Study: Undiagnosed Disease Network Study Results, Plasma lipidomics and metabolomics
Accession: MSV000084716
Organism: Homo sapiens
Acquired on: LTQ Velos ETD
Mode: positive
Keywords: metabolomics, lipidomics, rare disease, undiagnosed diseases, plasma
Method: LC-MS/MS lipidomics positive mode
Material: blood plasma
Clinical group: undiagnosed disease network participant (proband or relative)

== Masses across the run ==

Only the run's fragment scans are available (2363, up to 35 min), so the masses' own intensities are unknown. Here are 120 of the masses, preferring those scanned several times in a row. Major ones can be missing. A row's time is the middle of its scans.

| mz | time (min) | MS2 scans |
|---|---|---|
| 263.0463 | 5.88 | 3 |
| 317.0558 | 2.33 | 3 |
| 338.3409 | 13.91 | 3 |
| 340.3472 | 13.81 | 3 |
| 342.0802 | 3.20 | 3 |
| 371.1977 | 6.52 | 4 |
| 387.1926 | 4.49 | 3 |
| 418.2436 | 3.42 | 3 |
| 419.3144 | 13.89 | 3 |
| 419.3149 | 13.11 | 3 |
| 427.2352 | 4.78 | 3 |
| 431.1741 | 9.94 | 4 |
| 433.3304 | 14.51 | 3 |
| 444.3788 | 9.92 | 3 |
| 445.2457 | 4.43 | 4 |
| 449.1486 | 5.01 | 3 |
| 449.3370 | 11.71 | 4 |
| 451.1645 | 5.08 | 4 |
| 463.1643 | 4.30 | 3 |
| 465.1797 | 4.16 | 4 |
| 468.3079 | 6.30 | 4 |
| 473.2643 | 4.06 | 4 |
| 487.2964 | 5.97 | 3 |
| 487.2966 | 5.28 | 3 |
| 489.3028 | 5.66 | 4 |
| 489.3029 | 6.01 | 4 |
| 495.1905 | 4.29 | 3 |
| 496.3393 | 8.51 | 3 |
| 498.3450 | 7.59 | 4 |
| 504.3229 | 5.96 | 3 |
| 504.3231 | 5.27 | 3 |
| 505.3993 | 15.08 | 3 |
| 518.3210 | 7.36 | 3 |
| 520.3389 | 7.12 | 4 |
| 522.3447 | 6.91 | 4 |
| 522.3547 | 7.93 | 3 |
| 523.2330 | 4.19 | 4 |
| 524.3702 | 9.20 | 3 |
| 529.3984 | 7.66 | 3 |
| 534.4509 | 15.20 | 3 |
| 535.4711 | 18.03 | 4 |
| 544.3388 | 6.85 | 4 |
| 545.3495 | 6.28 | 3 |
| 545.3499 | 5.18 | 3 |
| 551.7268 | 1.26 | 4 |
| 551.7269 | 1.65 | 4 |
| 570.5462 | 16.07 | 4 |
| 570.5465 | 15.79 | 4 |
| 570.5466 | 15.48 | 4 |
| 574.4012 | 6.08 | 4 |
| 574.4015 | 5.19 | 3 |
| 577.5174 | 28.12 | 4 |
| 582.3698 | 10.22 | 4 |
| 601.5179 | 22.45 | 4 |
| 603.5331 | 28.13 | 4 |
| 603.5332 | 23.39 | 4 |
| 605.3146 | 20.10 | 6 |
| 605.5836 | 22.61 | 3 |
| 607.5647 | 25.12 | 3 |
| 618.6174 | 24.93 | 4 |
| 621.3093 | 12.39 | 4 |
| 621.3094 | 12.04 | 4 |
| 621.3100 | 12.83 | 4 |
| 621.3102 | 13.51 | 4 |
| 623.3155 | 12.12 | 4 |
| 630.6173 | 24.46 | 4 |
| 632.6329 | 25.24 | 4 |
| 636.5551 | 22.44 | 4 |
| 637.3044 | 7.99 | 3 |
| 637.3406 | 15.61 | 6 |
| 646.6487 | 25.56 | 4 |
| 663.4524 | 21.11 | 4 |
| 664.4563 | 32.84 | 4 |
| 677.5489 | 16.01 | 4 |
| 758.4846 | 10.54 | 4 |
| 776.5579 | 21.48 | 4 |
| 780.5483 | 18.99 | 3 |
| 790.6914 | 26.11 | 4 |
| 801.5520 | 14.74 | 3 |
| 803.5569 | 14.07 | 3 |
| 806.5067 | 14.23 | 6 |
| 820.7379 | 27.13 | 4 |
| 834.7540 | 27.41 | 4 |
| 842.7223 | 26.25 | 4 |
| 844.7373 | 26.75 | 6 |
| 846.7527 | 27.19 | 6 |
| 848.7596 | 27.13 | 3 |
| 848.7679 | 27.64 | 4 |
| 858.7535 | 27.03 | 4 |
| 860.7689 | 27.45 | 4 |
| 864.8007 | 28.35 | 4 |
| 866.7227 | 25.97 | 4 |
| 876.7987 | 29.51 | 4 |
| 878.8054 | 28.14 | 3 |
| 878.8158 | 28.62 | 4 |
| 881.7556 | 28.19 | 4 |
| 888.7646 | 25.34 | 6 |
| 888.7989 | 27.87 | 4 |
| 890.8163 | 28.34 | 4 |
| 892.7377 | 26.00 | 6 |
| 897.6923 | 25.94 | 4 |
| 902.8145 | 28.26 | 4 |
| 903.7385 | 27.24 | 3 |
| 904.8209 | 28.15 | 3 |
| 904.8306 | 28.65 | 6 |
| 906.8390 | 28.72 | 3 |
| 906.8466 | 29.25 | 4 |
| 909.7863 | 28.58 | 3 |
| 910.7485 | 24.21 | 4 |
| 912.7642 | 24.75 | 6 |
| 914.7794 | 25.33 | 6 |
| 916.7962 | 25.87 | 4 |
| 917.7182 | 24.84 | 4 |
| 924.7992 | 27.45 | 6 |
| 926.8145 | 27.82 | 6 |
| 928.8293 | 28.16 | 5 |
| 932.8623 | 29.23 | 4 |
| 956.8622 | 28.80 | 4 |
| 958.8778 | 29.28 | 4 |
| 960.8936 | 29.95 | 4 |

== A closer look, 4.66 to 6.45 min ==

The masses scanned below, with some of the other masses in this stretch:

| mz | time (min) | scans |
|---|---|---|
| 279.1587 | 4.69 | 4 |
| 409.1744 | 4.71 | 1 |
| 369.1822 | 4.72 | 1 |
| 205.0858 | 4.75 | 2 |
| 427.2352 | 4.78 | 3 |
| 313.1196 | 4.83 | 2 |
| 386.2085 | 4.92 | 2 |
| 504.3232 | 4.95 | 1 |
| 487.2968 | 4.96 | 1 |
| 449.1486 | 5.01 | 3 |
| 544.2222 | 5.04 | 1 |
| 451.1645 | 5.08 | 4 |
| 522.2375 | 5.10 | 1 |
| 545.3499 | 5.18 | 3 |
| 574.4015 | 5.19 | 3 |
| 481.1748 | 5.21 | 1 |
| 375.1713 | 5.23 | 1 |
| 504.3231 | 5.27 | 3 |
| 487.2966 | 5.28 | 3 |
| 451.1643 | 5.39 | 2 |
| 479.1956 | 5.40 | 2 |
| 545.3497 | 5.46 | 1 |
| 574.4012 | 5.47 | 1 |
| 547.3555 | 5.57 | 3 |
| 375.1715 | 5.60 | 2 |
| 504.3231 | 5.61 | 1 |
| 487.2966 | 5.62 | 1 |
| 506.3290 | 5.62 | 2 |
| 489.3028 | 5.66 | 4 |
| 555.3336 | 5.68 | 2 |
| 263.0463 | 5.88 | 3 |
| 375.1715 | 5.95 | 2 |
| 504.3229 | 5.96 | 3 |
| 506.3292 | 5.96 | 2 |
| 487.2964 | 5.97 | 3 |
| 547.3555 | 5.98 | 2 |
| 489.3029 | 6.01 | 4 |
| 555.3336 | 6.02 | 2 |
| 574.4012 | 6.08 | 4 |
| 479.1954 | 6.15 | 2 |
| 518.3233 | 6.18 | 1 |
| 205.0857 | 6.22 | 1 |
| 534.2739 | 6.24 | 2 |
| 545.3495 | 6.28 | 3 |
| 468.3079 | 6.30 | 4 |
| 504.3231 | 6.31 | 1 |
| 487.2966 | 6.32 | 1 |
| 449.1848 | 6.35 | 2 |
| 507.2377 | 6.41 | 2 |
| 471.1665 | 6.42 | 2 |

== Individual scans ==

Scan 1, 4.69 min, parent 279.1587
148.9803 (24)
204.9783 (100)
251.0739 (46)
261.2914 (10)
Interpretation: The ion is C16H23O4+. This scan alone may not settle the call. Some main peaks are unassigned, so the spectrum may be mixed.

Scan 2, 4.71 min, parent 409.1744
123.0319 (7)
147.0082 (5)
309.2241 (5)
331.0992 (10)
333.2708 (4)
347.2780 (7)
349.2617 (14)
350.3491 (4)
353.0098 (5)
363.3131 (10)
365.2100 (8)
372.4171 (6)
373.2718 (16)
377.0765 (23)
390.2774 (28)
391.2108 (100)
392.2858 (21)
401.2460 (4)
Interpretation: Tentative composition C23H25N2O5+. This scan alone may not settle the call.

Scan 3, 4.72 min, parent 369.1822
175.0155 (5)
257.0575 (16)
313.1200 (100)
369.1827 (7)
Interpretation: Tentative formulas, best first: C19H30O5P+, score 0.64; C24H26NaO2+, score 0.10. Top candidate: [M+H]+ of C19H29O5P. Assuming C19H30O5P+: fragment formulas: 313.1200 C15H22O5P+, 257.0575 C11H14O5P+, 175.0155 C6H8O4P+. Mass differences fit C4H8 to 313.1200.

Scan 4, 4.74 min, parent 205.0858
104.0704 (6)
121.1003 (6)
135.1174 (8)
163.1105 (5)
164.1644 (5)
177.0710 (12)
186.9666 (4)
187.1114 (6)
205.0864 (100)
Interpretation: Tentative composition C12H13O3+. This scan alone may not settle the call.

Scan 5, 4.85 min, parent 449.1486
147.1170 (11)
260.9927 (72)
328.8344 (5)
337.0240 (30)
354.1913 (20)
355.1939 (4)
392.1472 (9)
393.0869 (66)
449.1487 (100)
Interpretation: Mass differences fit C4H8 to 393.0869. Small ions: 147.1170 C11H15+.

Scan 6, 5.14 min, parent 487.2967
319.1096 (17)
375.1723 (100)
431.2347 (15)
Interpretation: [M+H]+ of C29H43O4P; best candidate, uncertain: CC(C)(C)c1cc2c(c(C(C)(C)C)c1)OP(=O)(O)Oc1c(cc(C(C)(C)C)cc1C(C)(C)C)C2. Likely class: Organic phosphoric acids and derivatives.
Peak formulas, by exact mass: 319.1096: C17H20O4P+ | 375.1723: C21H28O4P+ | 431.2347: C25H36O4P+ (loss of C4H8)
Chance of each structure for C29H43O4P [M+H]+: CC(C)(C)c1cc2c(c(C(C)(C)C)c1)OP(=O)(O)Oc1c(cc(C(C)(C)C)cc1C(C)(C)C)C2 (0.54) | CC(C)(C)c1ccc2c(C(C)(C)C)c1Cc1c(C(C)(C)C)ccc(c1C(C)(C)C)OP(=O)(O)O2 (0.04) | COP1(=O)Oc2c(cc(C(C)(C)C)cc2C(C)(C)C)-c2cc(C(C)(C)C)cc(C(C)(C)C)c2O1 (0.04) | CC(C)(C)c1cc2c(c(C(C)(C)C)c1)Cc1c(cc(C(C)(C)C)cc1C(C)(C)C)OP(=O)(O)O2 (0.04) | not listed (0.34)

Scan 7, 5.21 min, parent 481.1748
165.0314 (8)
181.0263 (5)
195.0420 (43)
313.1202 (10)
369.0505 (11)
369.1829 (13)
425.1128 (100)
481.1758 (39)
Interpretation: Tentative formulas, best first: C20H35O9P2+, score 0.30; C25H31NaO6P+, score 0.13. Mass differences fit C4H8 to 425.1128.

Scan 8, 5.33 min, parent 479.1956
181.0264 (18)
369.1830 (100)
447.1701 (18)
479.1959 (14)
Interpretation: Tentative formulas, best first: C21H37O8P2+, score 0.13. Mass differences fit CH4O to 447.1701.

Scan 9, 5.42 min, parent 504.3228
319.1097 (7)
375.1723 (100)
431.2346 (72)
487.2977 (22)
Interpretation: This mass peaks at the same time as that of scan 6, and the two masses fit one molecule, C29H43O4P, as [M+H]+ there and [M+NH4]+ here. That would make the ion C29H47NO4P+.
Peak formulas, by exact mass: 319.1097: C17H20O4P+ | 375.1723: C21H28O4P+ | 431.2346: C25H36O4P+ (loss of C4H11N) | 487.2977: C29H44O4P+ (loss of NH3)
Chance of each structure for C29H43O4P [M+NH4]+: CC(C)(C)c1cc2c(c(C(C)(C)C)c1)OP(=O)(O)Oc1c(cc(C(C)(C)C)cc1C(C)(C)C)C2 (0.47) | not listed (0.53)

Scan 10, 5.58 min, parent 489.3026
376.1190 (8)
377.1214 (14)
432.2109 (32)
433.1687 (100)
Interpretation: Tentative composition C29H44O4P+. The selected precursor is its M+2 isotope peak.

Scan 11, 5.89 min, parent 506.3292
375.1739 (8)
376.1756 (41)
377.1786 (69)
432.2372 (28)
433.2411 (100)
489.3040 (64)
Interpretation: Tentative formulas, best first: C29H48NO4S+, score 0.58; C23H49NNaO9+, score 0.30. Assuming C29H48NO4S+: fragments: 489.3040 C29H45O4S+, 433.2411 C25H37O4S+, 377.1786 C21H29O4S+. Mass differences fit NH3 to 489.3040.

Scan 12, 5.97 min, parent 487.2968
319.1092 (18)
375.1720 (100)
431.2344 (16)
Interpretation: [M+H]+ of C29H43O4P; best candidate, uncertain: CC(C)(C)c1cc2c(c(C(C)(C)C)c1)OP(=O)(O)Oc1c(cc(C(C)(C)C)cc1C(C)(C)C)C2. Likely class: Organic phosphoric acids and derivatives.
Peak formulas, by exact mass: 319.1092: C17H20O4P+ | 375.1720: C21H28O4P+ | 431.2344: C25H36O4P+ (loss of C4H8)
Chance of each structure for C29H43O4P [M+H]+: CC(C)(C)c1cc2c(c(C(C)(C)C)c1)OP(=O)(O)Oc1c(cc(C(C)(C)C)cc1C(C)(C)C)C2 (0.53) | CC(C)(C)c1ccc2c(C(C)(C)C)c1Cc1c(C(C)(C)C)ccc(c1C(C)(C)C)OP(=O)(O)O2 (0.04) | COP1(=O)Oc2c(cc(C(C)(C)C)cc2C(C)(C)C)-c2cc(C(C)(C)C)cc(C(C)(C)C)c2O1 (0.04) | CC(C)(C)c1cc2c(c(C(C)(C)C)c1)Cc1c(cc(C(C)(C)C)cc1C(C)(C)C)OP(=O)(O)O2 (0.04) | not listed (0.35)

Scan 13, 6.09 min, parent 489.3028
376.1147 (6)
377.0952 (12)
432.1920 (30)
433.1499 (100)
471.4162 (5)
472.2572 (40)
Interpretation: Tentative composition C29H44O4P+. The selected precursor is its M+2 isotope peak.

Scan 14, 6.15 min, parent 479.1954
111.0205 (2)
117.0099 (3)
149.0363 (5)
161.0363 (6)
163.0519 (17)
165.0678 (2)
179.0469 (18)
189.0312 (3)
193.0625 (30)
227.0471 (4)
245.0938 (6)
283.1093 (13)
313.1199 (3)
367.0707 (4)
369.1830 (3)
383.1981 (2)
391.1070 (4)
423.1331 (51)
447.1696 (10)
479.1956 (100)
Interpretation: Tentative composition C21H37O8P2+.
Peak formulas, by exact mass: 111.0205: C2H8O3P+ | 149.0363: C5H10O3P+ | 161.0363: C6H10O3P+ | 163.0519: C6H12O3P+ | 165.0678: C6H14O3P+ | 179.0469: C6H12O4P+ | 189.0312: C7H10O4P+ | 193.0625: C7H14O4P+ | 227.0471: C10H12O4P+ | 245.0938: C11H18O4P+ | 283.1093: C14H20O4P+ | 313.1199: C15H22O5P+ | 367.0707: C13H21O8P2+ | 369.1830: C19H30O5P+ | 383.1981: C20H32O5P+ (loss of CH5O3P) | 391.1070: C16H25O7P2+ (loss of C5H12O) | 423.1331: C17H29O8P2+ (loss of C4H8) | 447.1696: C20H33O7P2+ (loss of CH4O) | 479.1956: C21H37O8P2+ precursor

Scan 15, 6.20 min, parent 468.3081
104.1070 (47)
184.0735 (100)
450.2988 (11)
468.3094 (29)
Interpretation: [M+H]+ of LPC 14:0, C22H46NO7P (rule-based lipid annotation).
Peak formulas, by exact mass: 104.1070: C5H14NO+ | 184.0735: C5H15NO4P+ | 450.2988: C22H45NO6P+ (loss of H2O) | 468.3094: C22H47NO7P+ precursor

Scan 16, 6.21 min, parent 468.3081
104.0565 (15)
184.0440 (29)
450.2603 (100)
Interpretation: Tentative composition C22H47NO7P+. Some main peaks are unassigned, so the spectrum may be mixed.

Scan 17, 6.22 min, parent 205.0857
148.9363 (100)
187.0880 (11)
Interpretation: Tentative composition C12H13O3+. This scan alone may not settle the call. Some main peaks are unassigned, so the spectrum may be mixed.

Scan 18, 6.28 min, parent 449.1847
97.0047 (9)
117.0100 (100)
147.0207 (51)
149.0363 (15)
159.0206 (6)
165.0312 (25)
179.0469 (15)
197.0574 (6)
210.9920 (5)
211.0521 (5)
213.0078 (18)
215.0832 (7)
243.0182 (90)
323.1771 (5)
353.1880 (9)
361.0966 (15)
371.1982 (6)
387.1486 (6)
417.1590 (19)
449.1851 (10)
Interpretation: Tentative composition C20H35O7P2+.
Peak formulas, by exact mass: 97.0047: CH6O3P+ | 147.0207: C5H8O3P+ | 149.0363: C5H10O3P+ | 159.0206: C6H8O3P+ | 165.0312: C5H10O4P+ | 179.0469: C6H12O4P+ | 210.9920: C5H9O5P2+ | 211.0521: C10H12O3P+ | 213.0078: C5H11O5P2+ | 215.0832: C10H16O3P+ | 243.0182: C6H13O6P2+ | 323.1771: C18H28O3P+ | 353.1880: C19H30O4P+ (loss of CH5O3P) | 361.0966: C15H23O6P2+ (loss of C5H12O) | 387.1486: C18H29O5P2+ (loss of C2H6O2) | 417.1590: C19H31O6P2+ (loss of CH4O) | 449.1851: C20H35O7P2+ precursor

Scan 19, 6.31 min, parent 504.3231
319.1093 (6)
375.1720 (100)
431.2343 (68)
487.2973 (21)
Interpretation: Tentative composition C29H47NO4P+.
Peak formulas, by exact mass: 319.1093: C17H20O4P+ | 375.1720: C21H28O4P+ | 431.2343: C25H36O4P+ (loss of C4H11N) | 487.2973: C29H44O4P+ (loss of NH3)
Chance of each structure for C29H43O4P [M+NH4]+: CC(C)(C)c1cc2c(c(C(C)(C)C)c1)OP(=O)(O)Oc1c(cc(C(C)(C)C)cc1C(C)(C)C)C2 (0.47) | not listed (0.53)

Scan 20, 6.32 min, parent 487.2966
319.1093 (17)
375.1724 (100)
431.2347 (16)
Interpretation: [M+H]+ of C29H43O4P; best candidate, uncertain: CC(C)(C)c1cc2c(c(C(C)(C)C)c1)OP(=O)(O)Oc1c(cc(C(C)(C)C)cc1C(C)(C)C)C2. Likely class: Organic phosphoric acids and derivatives.
Peak formulas, by exact mass: 319.1093: C17H20O4P+ | 375.1724: C21H28O4P+ | 431.2347: C25H36O4P+ (loss of C4H8)
Chance of each structure for C29H43O4P [M+H]+: CC(C)(C)c1cc2c(c(C(C)(C)C)c1)OP(=O)(O)Oc1c(cc(C(C)(C)C)cc1C(C)(C)C)C2 (0.53) | CC(C)(C)c1ccc2c(C(C)(C)C)c1Cc1c(C(C)(C)C)ccc(c1C(C)(C)C)OP(=O)(O)O2 (0.04) | COP1(=O)Oc2c(cc(C(C)(C)C)cc2C(C)(C)C)-c2cc(C(C)(C)C)cc(C(C)(C)C)c2O1 (0.04) | CC(C)(C)c1cc2c(c(C(C)(C)C)c1)Cc1c(cc(C(C)(C)C)cc1C(C)(C)C)OP(=O)(O)O2 (0.04) | not listed (0.35)

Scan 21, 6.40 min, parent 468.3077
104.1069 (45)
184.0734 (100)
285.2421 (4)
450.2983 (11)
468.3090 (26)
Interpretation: Level 3: LPC 14:0 | C22H46NO7P | [M+H]+.
Peak formulas, by exact mass: 104.1069: C5H14NO+ | 184.0734: C5H15NO4P+ | 285.2421: C17H33O3+ | 450.2983: C22H45NO6P+ (loss of H2O) | 468.3090: C22H47NO7P+ precursor

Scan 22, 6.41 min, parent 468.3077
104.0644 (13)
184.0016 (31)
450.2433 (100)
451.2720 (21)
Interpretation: Tentative composition C22H47NO7P+. This scan alone may not settle the call. Some main peaks are unassigned, so the spectrum may be mixed.

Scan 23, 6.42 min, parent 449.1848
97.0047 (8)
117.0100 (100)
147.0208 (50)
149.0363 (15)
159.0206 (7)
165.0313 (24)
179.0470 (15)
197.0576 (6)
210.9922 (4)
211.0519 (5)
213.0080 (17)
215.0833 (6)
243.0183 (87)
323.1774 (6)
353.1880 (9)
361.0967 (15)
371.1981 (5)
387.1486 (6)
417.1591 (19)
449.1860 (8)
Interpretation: Tentative composition C20H35O7P2+.
Peak formulas, by exact mass: 97.0047: CH6O3P+ | 147.0208: C5H8O3P+ | 149.0363: C5H10O3P+ | 159.0206: C6H8O3P+ | 165.0313: C5H10O4P+ | 179.0470: C6H12O4P+ | 210.9922: C5H9O5P2+ | 211.0519: C10H12O3P+ | 213.0080: C5H11O5P2+ | 215.0833: C10H16O3P+ | 243.0183: C6H13O6P2+ | 323.1774: C18H28O3P+ | 353.1880: C19H30O4P+ (loss of CH5O3P) | 361.0967: C15H23O6P2+ (loss of C5H12O) | 387.1486: C18H29O5P2+ (loss of C2H6O2) | 417.1591: C19H31O6P2+ (loss of CH4O) | 449.1860: C20H35O7P2+ precursor

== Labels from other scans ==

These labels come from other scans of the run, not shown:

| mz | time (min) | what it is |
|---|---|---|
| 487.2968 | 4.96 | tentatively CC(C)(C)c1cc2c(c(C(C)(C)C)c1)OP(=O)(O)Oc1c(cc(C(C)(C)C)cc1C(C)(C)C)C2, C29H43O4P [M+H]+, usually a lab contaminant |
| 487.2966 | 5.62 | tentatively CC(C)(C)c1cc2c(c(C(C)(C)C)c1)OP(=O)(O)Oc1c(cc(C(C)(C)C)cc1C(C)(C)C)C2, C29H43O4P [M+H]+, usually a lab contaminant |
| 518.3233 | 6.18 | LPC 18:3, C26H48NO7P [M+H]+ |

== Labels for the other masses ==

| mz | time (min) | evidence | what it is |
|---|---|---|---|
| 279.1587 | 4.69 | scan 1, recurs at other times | probably C16H23O4+ (the spectrum may be mixed) (perhaps background, or a peak's tail) |
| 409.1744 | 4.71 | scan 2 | tentatively C23H25N2O5+ |
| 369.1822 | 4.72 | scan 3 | not assigned |
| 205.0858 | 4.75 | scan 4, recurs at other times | tentatively C12H13O3+ (perhaps background, or a peak's tail) |
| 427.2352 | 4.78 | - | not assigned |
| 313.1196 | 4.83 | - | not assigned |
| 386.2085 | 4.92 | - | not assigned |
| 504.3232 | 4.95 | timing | probably [M+NH4]+ of the molecule that gives 487.2968 (C29H43O4P), usually a lab contaminant |
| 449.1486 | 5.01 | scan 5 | not assigned |
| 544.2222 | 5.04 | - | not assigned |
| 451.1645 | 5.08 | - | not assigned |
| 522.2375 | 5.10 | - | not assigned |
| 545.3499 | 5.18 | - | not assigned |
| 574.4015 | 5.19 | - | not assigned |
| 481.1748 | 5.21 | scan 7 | not assigned |
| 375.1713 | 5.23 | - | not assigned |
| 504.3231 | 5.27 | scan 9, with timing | probably [M+NH4]+ of the molecule that gives 487.2966 (C29H43O4P), usually a lab contaminant |
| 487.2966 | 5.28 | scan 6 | tentatively CC(C)(C)c1cc2c(c(C(C)(C)C)c1)OP(=O)(O)Oc1c(cc(C(C)(C)C)cc1C(C)(C)C)C2, C29H43O4P [M+H]+, usually a lab contaminant |
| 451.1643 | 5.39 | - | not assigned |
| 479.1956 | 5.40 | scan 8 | not assigned |
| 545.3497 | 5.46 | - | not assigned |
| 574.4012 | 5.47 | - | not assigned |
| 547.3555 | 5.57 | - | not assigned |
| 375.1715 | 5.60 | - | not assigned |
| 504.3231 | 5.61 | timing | probably [M+NH4]+ of the molecule that gives 487.2966 (C29H43O4P), usually a lab contaminant |
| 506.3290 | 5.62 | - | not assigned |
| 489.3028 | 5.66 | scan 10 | perhaps an isotope peak of C29H44O4P+ |
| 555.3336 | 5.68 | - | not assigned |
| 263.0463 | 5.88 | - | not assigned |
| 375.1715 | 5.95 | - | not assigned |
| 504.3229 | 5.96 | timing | probably [M+NH4]+ of the molecule that gives 487.2964 (C29H43O4P), usually a lab contaminant |
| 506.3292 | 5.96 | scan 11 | not assigned |
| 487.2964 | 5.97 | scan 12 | tentatively CC(C)(C)c1cc2c(c(C(C)(C)C)c1)OP(=O)(O)Oc1c(cc(C(C)(C)C)cc1C(C)(C)C)C2, C29H43O4P [M+H]+, usually a lab contaminant |
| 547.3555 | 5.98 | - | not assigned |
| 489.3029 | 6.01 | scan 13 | perhaps an isotope peak of C29H44O4P+ |
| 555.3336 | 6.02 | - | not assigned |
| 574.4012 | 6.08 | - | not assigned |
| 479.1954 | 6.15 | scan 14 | tentatively C21H37O8P2+ |
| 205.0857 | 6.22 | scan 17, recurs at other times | tentatively C12H13O3+ (the spectrum may be mixed) (perhaps background, or a peak's tail) |
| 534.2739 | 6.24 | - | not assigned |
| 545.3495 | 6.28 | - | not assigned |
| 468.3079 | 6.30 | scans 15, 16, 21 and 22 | LPC 14:0, C22H46NO7P [M+H]+ |
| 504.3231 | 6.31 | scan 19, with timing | probably [M+NH4]+ of the molecule that gives 487.2966 (C29H43O4P), usually a lab contaminant |
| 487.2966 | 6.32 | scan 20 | tentatively CC(C)(C)c1cc2c(c(C(C)(C)C)c1)OP(=O)(O)Oc1c(cc(C(C)(C)C)cc1C(C)(C)C)C2, C29H43O4P [M+H]+, usually a lab contaminant |
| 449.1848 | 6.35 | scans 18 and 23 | tentatively C20H35O7P2+ |
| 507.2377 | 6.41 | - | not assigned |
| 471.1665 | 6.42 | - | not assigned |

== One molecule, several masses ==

- At 4.96 min, 2 masses probably come from one molecule, tentatively CC(C)(C)c1cc2c(c(C(C)(C)C)c1)OP(=O)(O)Oc1c(cc(C(C)(C)C)cc1C(C)(C)C)C2 (C29H43O4P), usually a lab contaminant: 487.2968 [M+H]+ and 504.3232 [M+NH4]+.
- At 5.28 min, 2 masses probably come from one molecule, tentatively CC(C)(C)c1cc2c(c(C(C)(C)C)c1)OP(=O)(O)Oc1c(cc(C(C)(C)C)cc1C(C)(C)C)C2 (C29H43O4P), usually a lab contaminant: 487.2966 [M+H]+ and 504.3231 [M+NH4]+.
- At 5.62 min, 2 masses probably come from one molecule, tentatively CC(C)(C)c1cc2c(c(C(C)(C)C)c1)OP(=O)(O)Oc1c(cc(C(C)(C)C)cc1C(C)(C)C)C2 (C29H43O4P), usually a lab contaminant: 487.2966 [M+H]+ and 504.3231 [M+NH4]+.
- At 5.97 min, 2 masses probably come from one molecule, tentatively CC(C)(C)c1cc2c(c(C(C)(C)C)c1)OP(=O)(O)Oc1c(cc(C(C)(C)C)cc1C(C)(C)C)C2 (C29H43O4P), usually a lab contaminant: 487.2964 [M+H]+ and 504.3229 [M+NH4]+.
- At 6.32 min, 2 masses probably come from one molecule, tentatively CC(C)(C)c1cc2c(c(C(C)(C)C)c1)OP(=O)(O)Oc1c(cc(C(C)(C)C)cc1C(C)(C)C)C2 (C29H43O4P), usually a lab contaminant: 487.2966 [M+H]+ and 504.3231 [M+NH4]+.